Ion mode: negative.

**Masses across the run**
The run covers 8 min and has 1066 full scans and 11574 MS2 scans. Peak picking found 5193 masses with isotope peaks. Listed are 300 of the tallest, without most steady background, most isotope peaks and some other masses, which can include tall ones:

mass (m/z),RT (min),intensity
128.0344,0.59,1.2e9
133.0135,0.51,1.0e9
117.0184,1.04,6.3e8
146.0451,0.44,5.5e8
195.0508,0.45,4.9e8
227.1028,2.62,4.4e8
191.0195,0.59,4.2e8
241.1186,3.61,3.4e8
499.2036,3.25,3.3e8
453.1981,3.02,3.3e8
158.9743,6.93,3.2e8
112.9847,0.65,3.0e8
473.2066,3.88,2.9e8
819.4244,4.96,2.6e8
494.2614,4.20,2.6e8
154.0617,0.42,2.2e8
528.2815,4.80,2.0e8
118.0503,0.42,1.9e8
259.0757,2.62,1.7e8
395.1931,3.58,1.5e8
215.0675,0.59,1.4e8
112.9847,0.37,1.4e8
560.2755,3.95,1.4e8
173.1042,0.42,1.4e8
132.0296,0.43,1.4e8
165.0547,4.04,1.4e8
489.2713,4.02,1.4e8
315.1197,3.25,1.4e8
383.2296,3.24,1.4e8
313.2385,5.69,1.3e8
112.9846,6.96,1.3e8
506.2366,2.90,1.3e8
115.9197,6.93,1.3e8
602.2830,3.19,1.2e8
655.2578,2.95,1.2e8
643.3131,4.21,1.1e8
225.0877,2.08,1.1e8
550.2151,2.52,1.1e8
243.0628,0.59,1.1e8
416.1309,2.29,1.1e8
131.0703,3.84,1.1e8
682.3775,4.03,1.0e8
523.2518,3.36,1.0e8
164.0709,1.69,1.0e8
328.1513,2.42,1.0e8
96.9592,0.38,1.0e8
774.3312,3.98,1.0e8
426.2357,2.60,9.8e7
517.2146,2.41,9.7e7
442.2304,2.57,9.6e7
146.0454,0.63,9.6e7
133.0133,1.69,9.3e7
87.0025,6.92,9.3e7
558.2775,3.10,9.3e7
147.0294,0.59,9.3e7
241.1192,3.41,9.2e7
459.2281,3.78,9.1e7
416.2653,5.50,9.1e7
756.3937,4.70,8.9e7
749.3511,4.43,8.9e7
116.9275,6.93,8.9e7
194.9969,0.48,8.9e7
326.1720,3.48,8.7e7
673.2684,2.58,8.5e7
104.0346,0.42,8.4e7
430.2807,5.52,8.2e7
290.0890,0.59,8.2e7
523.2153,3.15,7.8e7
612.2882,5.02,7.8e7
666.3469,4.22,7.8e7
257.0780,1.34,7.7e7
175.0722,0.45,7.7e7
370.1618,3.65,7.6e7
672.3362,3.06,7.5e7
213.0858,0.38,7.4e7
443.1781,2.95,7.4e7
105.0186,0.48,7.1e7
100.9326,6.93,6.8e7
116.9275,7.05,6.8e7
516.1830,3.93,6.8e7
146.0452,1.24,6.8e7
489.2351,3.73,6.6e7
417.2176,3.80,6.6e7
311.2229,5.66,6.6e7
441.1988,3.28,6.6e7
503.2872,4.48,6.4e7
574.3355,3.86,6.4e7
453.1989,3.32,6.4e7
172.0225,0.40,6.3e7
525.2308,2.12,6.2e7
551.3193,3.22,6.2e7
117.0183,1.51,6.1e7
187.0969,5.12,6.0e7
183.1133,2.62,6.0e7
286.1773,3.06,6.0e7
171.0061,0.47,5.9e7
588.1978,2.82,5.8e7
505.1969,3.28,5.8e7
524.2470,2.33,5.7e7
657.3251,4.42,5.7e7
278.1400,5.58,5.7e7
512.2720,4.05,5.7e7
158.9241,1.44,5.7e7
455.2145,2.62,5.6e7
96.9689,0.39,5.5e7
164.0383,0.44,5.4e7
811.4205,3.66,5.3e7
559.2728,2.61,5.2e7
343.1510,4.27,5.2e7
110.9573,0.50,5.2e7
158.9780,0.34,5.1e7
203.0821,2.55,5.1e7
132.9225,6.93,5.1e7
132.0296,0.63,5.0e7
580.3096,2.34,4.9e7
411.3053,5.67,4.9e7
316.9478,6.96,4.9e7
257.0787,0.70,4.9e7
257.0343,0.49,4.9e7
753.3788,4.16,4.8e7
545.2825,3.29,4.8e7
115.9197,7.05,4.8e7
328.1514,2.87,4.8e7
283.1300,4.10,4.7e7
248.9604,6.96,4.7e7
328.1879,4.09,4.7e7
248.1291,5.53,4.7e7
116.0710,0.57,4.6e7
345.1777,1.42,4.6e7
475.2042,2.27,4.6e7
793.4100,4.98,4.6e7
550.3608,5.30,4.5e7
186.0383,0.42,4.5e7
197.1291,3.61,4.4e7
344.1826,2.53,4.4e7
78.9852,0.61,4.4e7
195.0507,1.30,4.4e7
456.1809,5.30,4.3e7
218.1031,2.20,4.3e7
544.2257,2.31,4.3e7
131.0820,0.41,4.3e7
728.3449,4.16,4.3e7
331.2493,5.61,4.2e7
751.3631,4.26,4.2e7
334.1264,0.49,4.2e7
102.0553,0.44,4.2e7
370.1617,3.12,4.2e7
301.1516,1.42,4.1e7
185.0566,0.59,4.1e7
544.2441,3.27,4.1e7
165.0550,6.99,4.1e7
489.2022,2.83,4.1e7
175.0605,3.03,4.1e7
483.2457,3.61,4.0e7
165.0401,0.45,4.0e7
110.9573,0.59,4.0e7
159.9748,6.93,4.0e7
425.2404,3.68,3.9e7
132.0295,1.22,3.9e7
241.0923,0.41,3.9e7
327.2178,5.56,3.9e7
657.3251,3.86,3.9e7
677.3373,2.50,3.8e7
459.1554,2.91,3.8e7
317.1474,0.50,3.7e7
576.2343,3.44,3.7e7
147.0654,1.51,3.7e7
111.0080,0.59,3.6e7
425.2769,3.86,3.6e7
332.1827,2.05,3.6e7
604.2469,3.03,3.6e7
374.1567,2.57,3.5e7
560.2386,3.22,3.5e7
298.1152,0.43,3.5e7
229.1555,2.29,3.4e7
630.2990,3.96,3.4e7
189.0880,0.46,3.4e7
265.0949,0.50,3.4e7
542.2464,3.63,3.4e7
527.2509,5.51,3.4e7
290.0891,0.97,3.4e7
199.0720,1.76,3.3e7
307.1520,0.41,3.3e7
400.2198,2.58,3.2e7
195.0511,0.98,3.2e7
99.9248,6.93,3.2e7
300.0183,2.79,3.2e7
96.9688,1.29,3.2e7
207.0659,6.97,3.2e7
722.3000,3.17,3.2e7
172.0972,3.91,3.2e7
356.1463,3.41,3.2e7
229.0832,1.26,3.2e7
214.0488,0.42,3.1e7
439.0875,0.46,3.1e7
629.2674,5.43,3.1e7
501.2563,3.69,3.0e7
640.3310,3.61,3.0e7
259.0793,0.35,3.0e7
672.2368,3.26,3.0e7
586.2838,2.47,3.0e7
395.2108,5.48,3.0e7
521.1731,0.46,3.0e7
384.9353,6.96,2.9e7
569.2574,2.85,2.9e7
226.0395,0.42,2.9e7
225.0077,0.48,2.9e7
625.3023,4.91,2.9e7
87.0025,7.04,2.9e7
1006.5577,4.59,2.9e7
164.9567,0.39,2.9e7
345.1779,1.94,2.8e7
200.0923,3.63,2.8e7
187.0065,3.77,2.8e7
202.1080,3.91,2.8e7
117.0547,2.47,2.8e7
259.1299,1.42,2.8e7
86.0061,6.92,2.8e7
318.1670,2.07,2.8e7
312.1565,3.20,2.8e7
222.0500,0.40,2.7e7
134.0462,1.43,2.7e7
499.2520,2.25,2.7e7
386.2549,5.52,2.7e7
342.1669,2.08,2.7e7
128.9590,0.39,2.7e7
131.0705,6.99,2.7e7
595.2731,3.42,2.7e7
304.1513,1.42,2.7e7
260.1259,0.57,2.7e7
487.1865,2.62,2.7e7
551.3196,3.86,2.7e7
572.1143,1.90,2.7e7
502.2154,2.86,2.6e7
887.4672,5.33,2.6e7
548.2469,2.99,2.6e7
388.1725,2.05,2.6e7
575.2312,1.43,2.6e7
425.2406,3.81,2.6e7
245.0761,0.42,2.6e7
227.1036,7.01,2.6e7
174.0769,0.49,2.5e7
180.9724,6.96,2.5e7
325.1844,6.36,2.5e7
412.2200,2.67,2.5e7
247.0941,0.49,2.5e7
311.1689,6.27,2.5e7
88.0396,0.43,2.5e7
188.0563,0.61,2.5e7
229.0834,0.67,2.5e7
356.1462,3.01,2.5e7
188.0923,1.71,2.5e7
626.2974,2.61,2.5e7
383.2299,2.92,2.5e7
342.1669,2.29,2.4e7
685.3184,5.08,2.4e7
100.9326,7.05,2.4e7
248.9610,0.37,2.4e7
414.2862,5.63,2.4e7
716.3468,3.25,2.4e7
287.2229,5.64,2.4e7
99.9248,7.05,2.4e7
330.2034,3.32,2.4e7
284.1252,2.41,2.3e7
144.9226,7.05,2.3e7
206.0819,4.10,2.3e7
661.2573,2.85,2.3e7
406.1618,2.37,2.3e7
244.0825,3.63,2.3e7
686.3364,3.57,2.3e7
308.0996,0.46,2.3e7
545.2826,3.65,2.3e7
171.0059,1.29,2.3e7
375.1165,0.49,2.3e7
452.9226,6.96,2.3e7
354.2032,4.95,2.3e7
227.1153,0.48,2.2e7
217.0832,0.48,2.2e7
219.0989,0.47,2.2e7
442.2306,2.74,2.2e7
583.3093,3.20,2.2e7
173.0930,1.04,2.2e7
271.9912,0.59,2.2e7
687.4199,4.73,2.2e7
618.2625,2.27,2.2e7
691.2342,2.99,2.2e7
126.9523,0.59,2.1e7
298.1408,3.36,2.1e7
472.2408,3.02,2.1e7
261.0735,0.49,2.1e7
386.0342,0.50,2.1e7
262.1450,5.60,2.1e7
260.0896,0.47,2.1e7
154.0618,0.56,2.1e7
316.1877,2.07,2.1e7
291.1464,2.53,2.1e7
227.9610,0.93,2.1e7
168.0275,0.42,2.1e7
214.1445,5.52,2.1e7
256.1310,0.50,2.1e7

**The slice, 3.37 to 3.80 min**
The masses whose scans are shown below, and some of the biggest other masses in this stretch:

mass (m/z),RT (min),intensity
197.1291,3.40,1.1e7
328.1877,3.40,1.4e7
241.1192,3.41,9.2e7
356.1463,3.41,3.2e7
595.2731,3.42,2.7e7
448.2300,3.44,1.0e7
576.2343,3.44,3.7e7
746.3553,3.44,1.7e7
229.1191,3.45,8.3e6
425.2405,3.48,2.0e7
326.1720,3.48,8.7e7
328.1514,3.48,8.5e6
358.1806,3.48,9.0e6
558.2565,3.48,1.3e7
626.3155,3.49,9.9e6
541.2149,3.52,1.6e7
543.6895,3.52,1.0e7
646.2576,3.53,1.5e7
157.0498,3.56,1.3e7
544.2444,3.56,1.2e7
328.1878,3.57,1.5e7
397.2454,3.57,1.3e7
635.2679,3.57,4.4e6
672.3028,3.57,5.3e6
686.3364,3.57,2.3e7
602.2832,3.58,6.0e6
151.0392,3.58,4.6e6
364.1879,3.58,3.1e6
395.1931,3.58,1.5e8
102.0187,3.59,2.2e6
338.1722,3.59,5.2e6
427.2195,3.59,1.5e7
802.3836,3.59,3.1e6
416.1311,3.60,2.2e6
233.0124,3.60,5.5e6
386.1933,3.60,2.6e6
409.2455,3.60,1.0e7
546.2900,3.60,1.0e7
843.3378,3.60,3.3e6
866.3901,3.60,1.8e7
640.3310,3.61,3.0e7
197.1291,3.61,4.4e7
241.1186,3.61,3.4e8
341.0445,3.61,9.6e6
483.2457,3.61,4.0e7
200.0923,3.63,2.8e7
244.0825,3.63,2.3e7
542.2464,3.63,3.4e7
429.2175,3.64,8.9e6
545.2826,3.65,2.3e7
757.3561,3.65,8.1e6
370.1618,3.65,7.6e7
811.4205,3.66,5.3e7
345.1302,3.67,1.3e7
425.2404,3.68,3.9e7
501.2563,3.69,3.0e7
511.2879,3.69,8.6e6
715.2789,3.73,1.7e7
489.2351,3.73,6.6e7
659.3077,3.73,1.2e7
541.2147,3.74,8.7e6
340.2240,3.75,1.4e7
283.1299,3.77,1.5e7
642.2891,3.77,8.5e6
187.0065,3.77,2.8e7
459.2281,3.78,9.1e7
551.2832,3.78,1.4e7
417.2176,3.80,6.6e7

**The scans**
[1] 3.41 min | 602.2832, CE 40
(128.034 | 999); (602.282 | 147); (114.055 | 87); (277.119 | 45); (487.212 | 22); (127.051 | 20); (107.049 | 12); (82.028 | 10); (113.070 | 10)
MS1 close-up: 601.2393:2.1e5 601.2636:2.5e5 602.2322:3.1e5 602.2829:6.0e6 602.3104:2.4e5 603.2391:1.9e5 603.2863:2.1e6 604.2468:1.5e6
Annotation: Ion C29H40N5O9-, likely [M-H]- of C29H41N5O9; structure open.
Assigned peaks:
- m/z 114.055 C5H8NO2-
- m/z 128.034 C5H6NO3-
- m/z 602.282 C29H40N5O9- (precursor)

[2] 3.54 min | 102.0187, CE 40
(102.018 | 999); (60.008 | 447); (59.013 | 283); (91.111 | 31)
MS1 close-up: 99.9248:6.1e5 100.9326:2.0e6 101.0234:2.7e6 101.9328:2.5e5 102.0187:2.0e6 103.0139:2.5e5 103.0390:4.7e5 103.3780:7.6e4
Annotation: Ion formula probably C3H4NO3-.
Assigned peaks:
- m/z 59.013 C2H3O2- (loss of HNCO)
- m/z 60.008 CH2NO2- (loss of C2H2O)
- m/z 102.018 C3H4NO3- (precursor)

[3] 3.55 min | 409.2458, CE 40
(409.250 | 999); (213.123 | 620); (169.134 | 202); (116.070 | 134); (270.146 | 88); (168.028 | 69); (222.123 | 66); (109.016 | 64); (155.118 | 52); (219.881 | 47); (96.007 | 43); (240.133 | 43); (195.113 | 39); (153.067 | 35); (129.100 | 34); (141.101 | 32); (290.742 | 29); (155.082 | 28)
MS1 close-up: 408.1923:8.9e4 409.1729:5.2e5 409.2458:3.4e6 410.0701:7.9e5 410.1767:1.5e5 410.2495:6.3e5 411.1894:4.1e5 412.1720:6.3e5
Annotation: Formula candidates: C20H33N4O5- 0.22. Fragments with one fitting formula: 116.070 C5H10NO2-.

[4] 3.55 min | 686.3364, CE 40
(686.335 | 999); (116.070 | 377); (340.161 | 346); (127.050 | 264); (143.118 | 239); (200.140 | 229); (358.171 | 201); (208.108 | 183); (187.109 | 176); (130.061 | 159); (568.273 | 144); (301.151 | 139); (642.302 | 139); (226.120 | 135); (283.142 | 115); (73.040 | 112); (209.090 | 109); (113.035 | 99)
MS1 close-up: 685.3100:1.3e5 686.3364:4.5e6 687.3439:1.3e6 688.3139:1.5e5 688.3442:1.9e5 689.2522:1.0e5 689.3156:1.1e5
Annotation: Ion C29H48N7O12-, likely [M+HCOO]- of C28H47N7O10; structure open. Class: Carboxylic acids and derivatives. This ion alone may not settle the call.
Assigned peaks:
- m/z 73.040 C2H5N2O-
- m/z 113.035 C4H5N2O2-
- m/z 116.070 C5H10NO2-
- m/z 127.050 C5H7N2O2-
- m/z 130.061 C4H8N3O2-
- m/z 143.118 C7H15N2O-
- m/z 200.140 C9H18N3O2-
- m/z 208.108 C10H14N3O2-
- m/z 283.142 C17H19N2O2-
- m/z 642.302 C27H44N7O11- (loss of C2H4O)
- m/z 686.335 C29H48N7O12- (precursor)

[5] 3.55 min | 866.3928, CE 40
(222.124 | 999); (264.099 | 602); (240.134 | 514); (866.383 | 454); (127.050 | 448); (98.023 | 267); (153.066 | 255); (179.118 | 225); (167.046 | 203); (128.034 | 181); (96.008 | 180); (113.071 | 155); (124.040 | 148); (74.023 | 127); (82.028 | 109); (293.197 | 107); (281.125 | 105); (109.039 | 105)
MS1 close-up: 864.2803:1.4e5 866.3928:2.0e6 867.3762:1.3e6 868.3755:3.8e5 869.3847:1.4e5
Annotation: Fragments with one fitting formula: 109.039 C5H5N2O-, 74.023 C2H4NO2-.

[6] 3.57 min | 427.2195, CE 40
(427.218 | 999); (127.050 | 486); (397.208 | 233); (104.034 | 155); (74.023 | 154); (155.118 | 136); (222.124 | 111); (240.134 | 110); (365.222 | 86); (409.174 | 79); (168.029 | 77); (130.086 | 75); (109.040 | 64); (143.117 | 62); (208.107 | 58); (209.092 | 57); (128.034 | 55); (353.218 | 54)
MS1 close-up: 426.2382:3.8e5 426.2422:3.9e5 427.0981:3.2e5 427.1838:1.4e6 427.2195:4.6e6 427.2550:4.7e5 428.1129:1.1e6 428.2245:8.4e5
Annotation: Formula candidates: C19H31N4O7- 0.11. Neutral losses: CH2O to 397.208, C2H2O3 to 353.218. Fragments with one fitting formula: 104.034 C3H6NO3-, 74.023 C2H4NO2-.

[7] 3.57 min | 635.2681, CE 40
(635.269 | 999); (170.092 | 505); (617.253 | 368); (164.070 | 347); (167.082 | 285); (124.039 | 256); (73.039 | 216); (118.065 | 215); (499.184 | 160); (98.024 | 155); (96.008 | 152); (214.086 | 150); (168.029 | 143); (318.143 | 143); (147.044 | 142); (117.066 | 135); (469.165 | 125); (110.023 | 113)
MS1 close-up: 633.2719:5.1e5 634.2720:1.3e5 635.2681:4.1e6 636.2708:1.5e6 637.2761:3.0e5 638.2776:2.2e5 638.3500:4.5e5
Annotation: Neutral losses: H2O to 617.253. Fragments with one fitting formula: 98.024 C4H4NO2-, 96.008 C4H2NO2-, 73.039 C2H5N2O-.

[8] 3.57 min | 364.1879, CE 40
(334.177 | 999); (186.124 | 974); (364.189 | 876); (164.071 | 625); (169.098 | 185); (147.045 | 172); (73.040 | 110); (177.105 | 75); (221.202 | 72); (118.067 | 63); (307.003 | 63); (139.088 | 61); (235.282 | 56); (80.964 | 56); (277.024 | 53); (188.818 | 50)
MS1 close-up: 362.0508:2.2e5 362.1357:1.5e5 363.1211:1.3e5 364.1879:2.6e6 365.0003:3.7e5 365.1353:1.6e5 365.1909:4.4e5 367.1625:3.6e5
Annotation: Neutral losses: CH2O to 334.177. Fragments with one fitting formula: 139.088 C7H11N2O-, 73.040 C2H5N2O-.

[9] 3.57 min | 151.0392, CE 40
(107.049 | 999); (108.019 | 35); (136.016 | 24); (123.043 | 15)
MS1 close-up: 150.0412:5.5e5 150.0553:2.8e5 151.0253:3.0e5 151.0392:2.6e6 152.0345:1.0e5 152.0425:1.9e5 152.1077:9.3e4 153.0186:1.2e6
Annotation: Ion C8H7O3-, likely [M-H]- of C8H8O3; structure open.
Assigned peaks:
- m/z 107.049 C7H7O- (loss of CO2)
Candidates for C8H8O3 [M-H]-, with the chance of each:
- 4-hydroxyphenylacetic acid, O=C(O)Cc1ccc(O)cc1, p=0.19
- Mandelic acid, O=C(O)C(O)c1ccccc1, p=0.03
- none of these, p=0.78

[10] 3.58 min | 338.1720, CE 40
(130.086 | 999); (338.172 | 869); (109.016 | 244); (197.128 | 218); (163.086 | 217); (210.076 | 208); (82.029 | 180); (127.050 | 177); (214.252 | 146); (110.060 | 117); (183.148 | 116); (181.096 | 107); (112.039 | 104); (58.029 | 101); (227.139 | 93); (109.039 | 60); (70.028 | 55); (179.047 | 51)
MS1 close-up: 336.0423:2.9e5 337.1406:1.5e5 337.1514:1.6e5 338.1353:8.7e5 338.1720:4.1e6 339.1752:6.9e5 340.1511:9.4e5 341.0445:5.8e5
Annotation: Ion C16H24N3O5-, likely [M-H]- of C16H25N3O5; structure open.
Assigned peaks:
- m/z 58.029 C2H4NO-
- m/z 70.028 C3H4NO-
- m/z 82.029 C4H4NO-
- m/z 109.039 C5H5N2O-
- m/z 110.060 C6H8NO-
- m/z 112.039 C5H6NO2-
- m/z 127.050 C5H7N2O2-
- m/z 130.086 C6H12NO2-
- m/z 163.086 C9H11N2O- (loss of C7H13NO4)
- m/z 181.096 C9H13N2O2- (loss of C7H11NO3)
- m/z 183.148 C10H19N2O- (loss of C6H5NO4)
- m/z 197.128 C10H17N2O2- (loss of C6H7NO3)
- m/z 210.076 C10H12NO4- (loss of C6H12N2O)
- m/z 227.139 C11H19N2O3- (loss of C5H5NO2)
- m/z 338.172 C16H24N3O5- (precursor)
Candidates for C16H25N3O5 [M-H]-, with the chance of each:
- CCC(C)C(NC(=O)C1CCCN1C(=O)C1CCC(=O)N1)C(=O)O (in silico), p=0.08
- CC(C)CC(NC(=O)C1CCCN1C(=O)C1CCC(=O)N1)C(=O)O (in silico), p=0.04
- none of these, p=0.88

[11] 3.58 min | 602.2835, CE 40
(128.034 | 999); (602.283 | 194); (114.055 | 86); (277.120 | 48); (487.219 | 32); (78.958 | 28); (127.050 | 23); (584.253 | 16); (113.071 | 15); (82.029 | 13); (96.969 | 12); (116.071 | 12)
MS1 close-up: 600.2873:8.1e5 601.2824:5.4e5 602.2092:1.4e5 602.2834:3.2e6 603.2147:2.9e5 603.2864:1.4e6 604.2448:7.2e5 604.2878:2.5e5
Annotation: Ion C29H40N5O9-, likely [M-H]- of C29H41N5O9; structure open.
Assigned peaks:
- m/z 114.055 C5H8NO2-
- m/z 128.034 C5H6NO3-
- m/z 602.283 C29H40N5O9- (precursor)

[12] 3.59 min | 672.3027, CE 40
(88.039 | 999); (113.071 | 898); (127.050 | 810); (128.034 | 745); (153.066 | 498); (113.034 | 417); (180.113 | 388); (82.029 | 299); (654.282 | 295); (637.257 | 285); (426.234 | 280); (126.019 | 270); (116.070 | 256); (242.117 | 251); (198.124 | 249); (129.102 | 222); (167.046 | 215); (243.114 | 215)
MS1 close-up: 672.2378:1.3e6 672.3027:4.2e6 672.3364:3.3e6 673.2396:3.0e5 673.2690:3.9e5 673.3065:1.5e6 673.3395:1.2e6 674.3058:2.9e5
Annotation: Fragments with one fitting formula: 128.034 C5H6NO3-, 126.019 C5H4NO3-, 116.070 C5H10NO2-, 113.071 C5H9N2O-, 88.039 C3H6NO2-, 82.029 C4H4NO-. The spectrum may be mixed.

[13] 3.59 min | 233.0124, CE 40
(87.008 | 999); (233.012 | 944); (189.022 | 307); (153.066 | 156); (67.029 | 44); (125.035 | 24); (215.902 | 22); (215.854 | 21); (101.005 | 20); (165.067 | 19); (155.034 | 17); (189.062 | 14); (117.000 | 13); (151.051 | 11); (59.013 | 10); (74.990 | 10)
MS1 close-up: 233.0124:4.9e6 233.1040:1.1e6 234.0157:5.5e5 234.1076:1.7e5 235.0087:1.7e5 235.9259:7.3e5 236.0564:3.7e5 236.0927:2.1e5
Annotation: Formula candidates: C8H9O6S- 0.86; C9H5N4O2S- 0.13. The first would be C8H10O6S as [M-H]-. Under C8H9O6S-: fragments: 189.022 C7H9O4S-, 87.008 C3H3O3-. Neutral losses: CO2 to 189.022.

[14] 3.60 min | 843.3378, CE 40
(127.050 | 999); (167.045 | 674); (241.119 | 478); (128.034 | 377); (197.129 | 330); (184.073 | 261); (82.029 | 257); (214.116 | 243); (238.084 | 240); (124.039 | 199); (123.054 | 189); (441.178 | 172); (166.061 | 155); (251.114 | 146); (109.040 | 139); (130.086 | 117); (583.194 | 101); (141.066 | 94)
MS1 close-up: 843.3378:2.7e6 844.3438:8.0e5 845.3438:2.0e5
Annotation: No annotation.

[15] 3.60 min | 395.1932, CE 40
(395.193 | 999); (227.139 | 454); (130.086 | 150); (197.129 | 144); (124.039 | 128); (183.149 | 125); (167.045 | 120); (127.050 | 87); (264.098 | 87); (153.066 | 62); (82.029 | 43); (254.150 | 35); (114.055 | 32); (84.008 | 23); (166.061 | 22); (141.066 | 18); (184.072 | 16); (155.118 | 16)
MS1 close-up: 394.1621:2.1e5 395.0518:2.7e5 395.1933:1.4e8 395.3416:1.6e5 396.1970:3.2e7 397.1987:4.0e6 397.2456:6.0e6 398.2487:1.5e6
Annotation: Ion formula C18H27N4O6-; adduct and structure open. Class: Polypeptides.
Assigned peaks:
- m/z 82.029 C4H4NO-
- m/z 84.008 C3H2NO2-
- m/z 114.055 C5H8NO2-
- m/z 124.039 C6H6NO2-
- m/z 127.050 C5H7N2O2-
- m/z 130.086 C6H12NO2-
- m/z 153.066 C7H9N2O2-
- m/z 166.061 C7H8N3O2-
- m/z 167.045 C7H7N2O3-
- m/z 183.149 C10H19N2O-
- m/z 197.129 C10H17N2O2- (loss of C8H10N2O4)
- m/z 227.139 C11H19N2O3- (loss of C7H8N2O3)
- m/z 395.193 C18H27N4O6- (precursor)

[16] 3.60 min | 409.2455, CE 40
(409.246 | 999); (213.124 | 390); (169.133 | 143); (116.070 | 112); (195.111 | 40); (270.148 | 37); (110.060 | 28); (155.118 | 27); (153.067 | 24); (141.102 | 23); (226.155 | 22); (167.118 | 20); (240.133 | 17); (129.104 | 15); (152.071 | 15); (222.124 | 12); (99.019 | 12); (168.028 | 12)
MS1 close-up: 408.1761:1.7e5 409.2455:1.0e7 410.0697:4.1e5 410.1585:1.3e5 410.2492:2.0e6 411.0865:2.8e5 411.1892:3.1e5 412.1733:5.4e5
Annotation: Ion formula probably C20H33N4O5-.
Assigned peaks:
- m/z 110.060 C6H8NO-
- m/z 116.070 C5H10NO2-
- m/z 141.102 C7H13N2O-
- m/z 153.067 C7H9N2O2-
- m/z 155.118 C8H15N2O-
- m/z 167.118 C9H15N2O-
- m/z 169.133 C9H17N2O-
- m/z 195.111 C10H15N2O2-
- m/z 213.124 C10H17N2O3- (loss of C10H16N2O2)
- m/z 226.155 C11H20N3O2- (loss of C9H13NO3)
- m/z 240.133 C11H18N3O3- (loss of C9H15NO2)
- m/z 270.148 C17H20NO2-
- m/z 409.246 C20H33N4O5- (precursor)

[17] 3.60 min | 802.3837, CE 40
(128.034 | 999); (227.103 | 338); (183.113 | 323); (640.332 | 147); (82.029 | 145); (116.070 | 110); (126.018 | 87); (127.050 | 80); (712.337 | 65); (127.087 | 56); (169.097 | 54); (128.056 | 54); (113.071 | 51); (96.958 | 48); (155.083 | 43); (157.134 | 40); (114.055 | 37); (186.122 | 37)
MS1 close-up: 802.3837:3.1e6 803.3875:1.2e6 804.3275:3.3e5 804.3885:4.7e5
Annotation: Fragments with one fitting formula: 128.034 C5H6NO3-, 116.070 C5H10NO2-, 113.071 C5H9N2O-, 82.029 C4H4NO-.

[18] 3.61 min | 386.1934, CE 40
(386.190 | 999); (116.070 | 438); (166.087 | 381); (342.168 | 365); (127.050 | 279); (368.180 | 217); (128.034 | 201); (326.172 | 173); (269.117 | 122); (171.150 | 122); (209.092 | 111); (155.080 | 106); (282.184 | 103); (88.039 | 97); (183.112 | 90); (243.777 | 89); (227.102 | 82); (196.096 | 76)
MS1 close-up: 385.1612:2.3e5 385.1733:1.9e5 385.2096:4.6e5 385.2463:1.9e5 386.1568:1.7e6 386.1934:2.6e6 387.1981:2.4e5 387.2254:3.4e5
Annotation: Ion C17H28N3O7-, likely [M+CH3COO]- of C15H25N3O5; structure open. This ion alone may not settle the call.
Assigned peaks:
- m/z 88.039 C3H6NO2-
- m/z 116.070 C5H10NO2-
- m/z 127.050 C5H7N2O2-
- m/z 128.034 C5H6NO3-
- m/z 155.080 C7H11N2O2-
- m/z 166.087 C9H12NO2-
- m/z 171.150 C9H19N2O-
- m/z 183.112 C9H15N2O2-
- m/z 196.096 C10H14NO3- (loss of C7H14N2O4)
- m/z 209.092 C10H13N2O3- (loss of C7H15NO4)
- m/z 227.102 C10H15N2O4- (loss of C7H13NO3)
- m/z 326.172 C15H24N3O5- (loss of C2H4O2)
- m/z 368.180 C17H26N3O6- (loss of H2O)
- m/z 386.190 C17H28N3O7- (precursor)

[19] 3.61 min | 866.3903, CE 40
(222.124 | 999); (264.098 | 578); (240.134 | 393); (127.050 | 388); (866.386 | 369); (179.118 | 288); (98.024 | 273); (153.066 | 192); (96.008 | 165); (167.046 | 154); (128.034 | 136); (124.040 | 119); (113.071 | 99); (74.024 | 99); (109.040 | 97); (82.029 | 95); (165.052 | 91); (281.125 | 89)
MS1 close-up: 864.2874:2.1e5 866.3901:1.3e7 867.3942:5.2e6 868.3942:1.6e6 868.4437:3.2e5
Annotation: Fragments with one fitting formula: 128.034 C5H6NO3-, 113.071 C5H9N2O-, 74.024 C2H4NO2-.

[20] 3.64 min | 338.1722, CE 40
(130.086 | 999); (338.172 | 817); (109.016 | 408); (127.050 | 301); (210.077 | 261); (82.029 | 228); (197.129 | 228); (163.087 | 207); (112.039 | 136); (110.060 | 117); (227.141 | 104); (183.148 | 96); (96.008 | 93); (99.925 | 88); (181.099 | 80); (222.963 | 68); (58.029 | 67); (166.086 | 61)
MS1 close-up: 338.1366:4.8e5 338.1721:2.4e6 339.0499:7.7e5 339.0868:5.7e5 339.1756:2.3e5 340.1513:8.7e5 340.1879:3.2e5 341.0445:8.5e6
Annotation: Formula candidates: C16H24N3O5- 0.53. The first would be C16H25N3O5 as [M-H]-. Under C16H24N3O5-: assigned product ions: 197.129 C10H17N2O2-, 183.148 C10H19N2O-, 166.086 C9H12NO2-, 163.087 C9H11N2O-, 130.086 C6H12NO2-, 127.050 C5H7N2O2-, 112.039 C5H6NO2-, 110.060 C6H8NO-, 96.008 C4H2NO2-, 82.029 C4H4NO-, 58.029 C2H4NO-.

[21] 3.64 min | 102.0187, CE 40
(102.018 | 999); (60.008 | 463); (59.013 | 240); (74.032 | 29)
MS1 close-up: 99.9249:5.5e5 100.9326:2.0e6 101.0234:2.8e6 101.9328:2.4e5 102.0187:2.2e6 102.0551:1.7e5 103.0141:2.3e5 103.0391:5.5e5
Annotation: Ion formula probably C3H4NO3-.
Assigned peaks:
- m/z 59.013 C2H3O2- (loss of HNCO)
- m/z 60.008 CH2NO2- (loss of C2H2O)
- m/z 102.018 C3H4NO3- (precursor)

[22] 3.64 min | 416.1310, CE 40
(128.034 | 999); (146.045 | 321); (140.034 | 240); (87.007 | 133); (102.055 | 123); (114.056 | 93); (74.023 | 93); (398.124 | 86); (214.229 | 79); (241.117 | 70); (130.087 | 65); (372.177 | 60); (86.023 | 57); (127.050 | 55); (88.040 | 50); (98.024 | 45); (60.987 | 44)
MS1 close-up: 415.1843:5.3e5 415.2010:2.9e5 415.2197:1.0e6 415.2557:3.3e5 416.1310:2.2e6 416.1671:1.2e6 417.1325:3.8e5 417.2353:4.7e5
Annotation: Ion C16H22N3O10-, likely [M-H]- of C16H23N3O10; structure open.
Assigned peaks:
- m/z 74.023 C2H4NO2-
- m/z 86.023 C3H4NO2-
- m/z 87.007 C3H3O3-
- m/z 88.040 C3H6NO2-
- m/z 98.024 C4H4NO2-
- m/z 102.055 C4H8NO2-
- m/z 114.056 C5H8NO2-
- m/z 127.050 C5H7N2O2-
- m/z 128.034 C5H6NO3-
- m/z 130.087 C6H12NO2-
- m/z 140.034 C6H6NO3-
- m/z 146.045 C5H8NO4-
- m/z 241.117 C11H17N2O4- (loss of C5H5NO6)

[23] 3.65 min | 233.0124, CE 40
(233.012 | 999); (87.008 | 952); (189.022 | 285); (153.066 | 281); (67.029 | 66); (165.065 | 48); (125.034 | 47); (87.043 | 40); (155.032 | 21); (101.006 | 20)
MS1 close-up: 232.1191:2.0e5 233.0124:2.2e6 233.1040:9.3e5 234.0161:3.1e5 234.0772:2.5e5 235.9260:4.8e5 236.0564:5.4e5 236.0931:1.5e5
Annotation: [M+HCOO]- of C7H8O4S; best candidate, uncertain: p-Cresol sulfate, Cc1ccc(OS(=O)(=O)O)cc1. Class: Organic sulfuric acids and derivatives. This ion alone may not settle the call.
Assigned peaks:
- m/z 87.008 C3H3O3- (loss of C5H6O3S)
- m/z 87.043 C4H7O2- (loss of C4H2O4S)
- m/z 189.022 C7H9O4S- (loss of CO2)
- m/z 233.012 C8H9O6S- (precursor)

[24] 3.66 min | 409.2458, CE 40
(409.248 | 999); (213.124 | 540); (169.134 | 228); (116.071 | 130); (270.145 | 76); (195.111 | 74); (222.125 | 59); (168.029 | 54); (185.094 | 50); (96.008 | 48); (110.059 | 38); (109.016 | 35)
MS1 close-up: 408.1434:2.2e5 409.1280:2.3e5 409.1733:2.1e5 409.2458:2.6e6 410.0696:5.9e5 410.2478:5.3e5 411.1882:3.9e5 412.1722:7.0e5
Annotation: Formula candidates: C20H33N4O5- 0.19. Fragments with one fitting formula: 116.071 C5H10NO2-, 96.008 C4H2NO2-.

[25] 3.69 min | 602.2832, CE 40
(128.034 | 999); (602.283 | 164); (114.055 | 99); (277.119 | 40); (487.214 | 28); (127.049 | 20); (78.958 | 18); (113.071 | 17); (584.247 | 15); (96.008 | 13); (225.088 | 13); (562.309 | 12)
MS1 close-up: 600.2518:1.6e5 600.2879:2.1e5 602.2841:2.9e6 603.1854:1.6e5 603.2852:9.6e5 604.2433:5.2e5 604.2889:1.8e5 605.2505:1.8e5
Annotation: Ion C29H40N5O9-, likely [M-H]- of C29H41N5O9; structure open.
Assigned peaks:
- m/z 114.055 C5H8NO2-
- m/z 128.034 C5H6NO3-
- m/z 602.283 C29H40N5O9- (precursor)

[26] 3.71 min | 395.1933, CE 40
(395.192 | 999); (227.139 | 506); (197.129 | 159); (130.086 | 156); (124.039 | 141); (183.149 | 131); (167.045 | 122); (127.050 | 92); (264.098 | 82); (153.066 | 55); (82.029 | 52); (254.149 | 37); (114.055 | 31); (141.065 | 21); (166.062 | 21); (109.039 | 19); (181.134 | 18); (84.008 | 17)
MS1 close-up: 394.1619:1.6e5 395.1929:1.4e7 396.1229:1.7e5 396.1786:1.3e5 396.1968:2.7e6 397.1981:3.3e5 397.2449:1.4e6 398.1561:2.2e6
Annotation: Ion formula C18H27N4O6-; adduct and structure open. Class: Polypeptides.
Assigned peaks:
- m/z 82.029 C4H4NO-
- m/z 114.055 C5H8NO2-
- m/z 124.039 C6H6NO2-
- m/z 127.050 C5H7N2O2-
- m/z 130.086 C6H12NO2-
- m/z 141.065 C6H9N2O2-
- m/z 153.066 C7H9N2O2-
- m/z 166.062 C7H8N3O2-
- m/z 167.045 C7H7N2O3-
- m/z 183.149 C10H19N2O-
- m/z 197.129 C10H17N2O2- (loss of C8H10N2O4)
- m/z 227.139 C11H19N2O3- (loss of C7H8N2O3)
- m/z 254.149 C12H20N3O3- (loss of C6H7NO3)
- m/z 264.098 C12H14N3O4- (loss of C6H13NO2)
- m/z 395.192 C18H27N4O6- (precursor)

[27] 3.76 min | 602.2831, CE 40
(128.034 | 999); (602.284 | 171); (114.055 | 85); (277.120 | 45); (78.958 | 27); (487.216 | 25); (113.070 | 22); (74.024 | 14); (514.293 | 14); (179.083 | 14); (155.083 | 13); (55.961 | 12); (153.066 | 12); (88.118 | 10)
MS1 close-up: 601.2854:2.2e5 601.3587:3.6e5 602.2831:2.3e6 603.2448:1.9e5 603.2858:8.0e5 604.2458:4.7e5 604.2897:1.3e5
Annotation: Ion C29H40N5O9-, likely [M-H]- of C29H41N5O9; structure open.
Assigned peaks:
- m/z 114.055 C5H8NO2-
- m/z 128.034 C5H6NO3-
- m/z 277.120 C19H17O2-
- m/z 602.284 C29H40N5O9- (precursor)

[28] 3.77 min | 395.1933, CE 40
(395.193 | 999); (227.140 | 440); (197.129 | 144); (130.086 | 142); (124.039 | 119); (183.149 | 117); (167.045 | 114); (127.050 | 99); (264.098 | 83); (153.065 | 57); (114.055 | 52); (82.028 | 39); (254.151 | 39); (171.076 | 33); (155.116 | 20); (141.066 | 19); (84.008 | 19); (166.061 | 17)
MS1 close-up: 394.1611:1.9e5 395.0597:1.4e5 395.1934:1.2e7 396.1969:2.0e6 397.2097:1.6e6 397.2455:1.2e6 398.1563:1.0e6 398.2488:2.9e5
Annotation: Ion formula C18H27N4O6-; adduct and structure open.
Assigned peaks:
- m/z 82.028 C4H4NO-
- m/z 84.008 C3H2NO2-
- m/z 114.055 C5H8NO2-
- m/z 124.039 C6H6NO2-
- m/z 127.050 C5H7N2O2-
- m/z 130.086 C6H12NO2-
- m/z 141.066 C6H9N2O2-
- m/z 153.065 C7H9N2O2-
- m/z 155.116 C8H15N2O-
- m/z 167.045 C7H7N2O3-
- m/z 171.076 C7H11N2O3-
- m/z 183.149 C10H19N2O-
- m/z 197.129 C10H17N2O2- (loss of C8H10N2O4)
- m/z 227.140 C11H19N2O3- (loss of C7H8N2O3)
- m/z 395.193 C18H27N4O6- (precursor)

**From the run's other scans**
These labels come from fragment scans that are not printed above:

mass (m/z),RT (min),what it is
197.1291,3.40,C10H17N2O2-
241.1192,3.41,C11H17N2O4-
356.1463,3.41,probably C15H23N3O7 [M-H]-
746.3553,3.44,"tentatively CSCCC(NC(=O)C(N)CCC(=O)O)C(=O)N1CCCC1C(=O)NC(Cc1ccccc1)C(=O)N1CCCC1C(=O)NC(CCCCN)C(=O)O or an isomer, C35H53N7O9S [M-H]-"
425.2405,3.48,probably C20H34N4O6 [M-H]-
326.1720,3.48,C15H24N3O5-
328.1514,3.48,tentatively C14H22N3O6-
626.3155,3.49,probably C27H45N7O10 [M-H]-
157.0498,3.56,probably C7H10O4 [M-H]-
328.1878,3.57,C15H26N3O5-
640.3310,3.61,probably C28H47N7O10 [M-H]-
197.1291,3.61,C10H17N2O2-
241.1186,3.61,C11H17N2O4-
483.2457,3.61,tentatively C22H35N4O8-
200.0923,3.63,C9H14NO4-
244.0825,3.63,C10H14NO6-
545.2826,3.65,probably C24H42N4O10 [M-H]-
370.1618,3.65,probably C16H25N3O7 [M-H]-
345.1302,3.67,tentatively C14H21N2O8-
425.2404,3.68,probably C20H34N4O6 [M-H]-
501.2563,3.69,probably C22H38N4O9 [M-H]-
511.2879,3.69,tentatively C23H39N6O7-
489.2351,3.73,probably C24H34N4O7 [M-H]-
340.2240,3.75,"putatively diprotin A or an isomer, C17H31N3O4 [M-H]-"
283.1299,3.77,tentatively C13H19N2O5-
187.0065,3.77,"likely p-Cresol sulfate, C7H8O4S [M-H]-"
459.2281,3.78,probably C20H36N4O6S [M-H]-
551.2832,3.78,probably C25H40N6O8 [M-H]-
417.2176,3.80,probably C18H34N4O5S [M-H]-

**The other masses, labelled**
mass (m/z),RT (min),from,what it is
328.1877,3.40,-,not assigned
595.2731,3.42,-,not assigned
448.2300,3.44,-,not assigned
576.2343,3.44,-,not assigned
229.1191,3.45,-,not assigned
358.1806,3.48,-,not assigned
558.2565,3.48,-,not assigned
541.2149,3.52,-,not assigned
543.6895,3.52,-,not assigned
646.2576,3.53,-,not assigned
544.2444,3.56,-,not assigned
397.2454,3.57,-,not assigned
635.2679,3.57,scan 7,not assigned
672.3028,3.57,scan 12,not assigned
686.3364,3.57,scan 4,probably C28H47N7O10 [M+HCOO]-
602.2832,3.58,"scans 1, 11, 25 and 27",probably C29H41N5O9 [M-H]-
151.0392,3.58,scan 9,probably C8H8O3 [M-H]-
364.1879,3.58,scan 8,not assigned
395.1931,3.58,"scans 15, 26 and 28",C18H27N4O6-
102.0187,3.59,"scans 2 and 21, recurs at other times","tentatively C3H4NO3- (perhaps background, or a peak's tail)"
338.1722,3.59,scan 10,probably C16H25N3O5 [M-H]-
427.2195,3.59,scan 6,not assigned
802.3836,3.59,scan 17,not assigned
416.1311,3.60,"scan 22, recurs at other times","probably C16H23N3O10 [M-H]- (perhaps background, or a peak's tail)"
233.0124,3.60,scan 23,"tentatively p-Cresol sulfate, C7H8O4S [M+HCOO]-"
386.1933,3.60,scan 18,probably C15H25N3O5 [M+CH3COO]-
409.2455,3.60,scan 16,tentatively C20H33N4O5-
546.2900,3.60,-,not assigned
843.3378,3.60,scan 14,not assigned
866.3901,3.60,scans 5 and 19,not assigned
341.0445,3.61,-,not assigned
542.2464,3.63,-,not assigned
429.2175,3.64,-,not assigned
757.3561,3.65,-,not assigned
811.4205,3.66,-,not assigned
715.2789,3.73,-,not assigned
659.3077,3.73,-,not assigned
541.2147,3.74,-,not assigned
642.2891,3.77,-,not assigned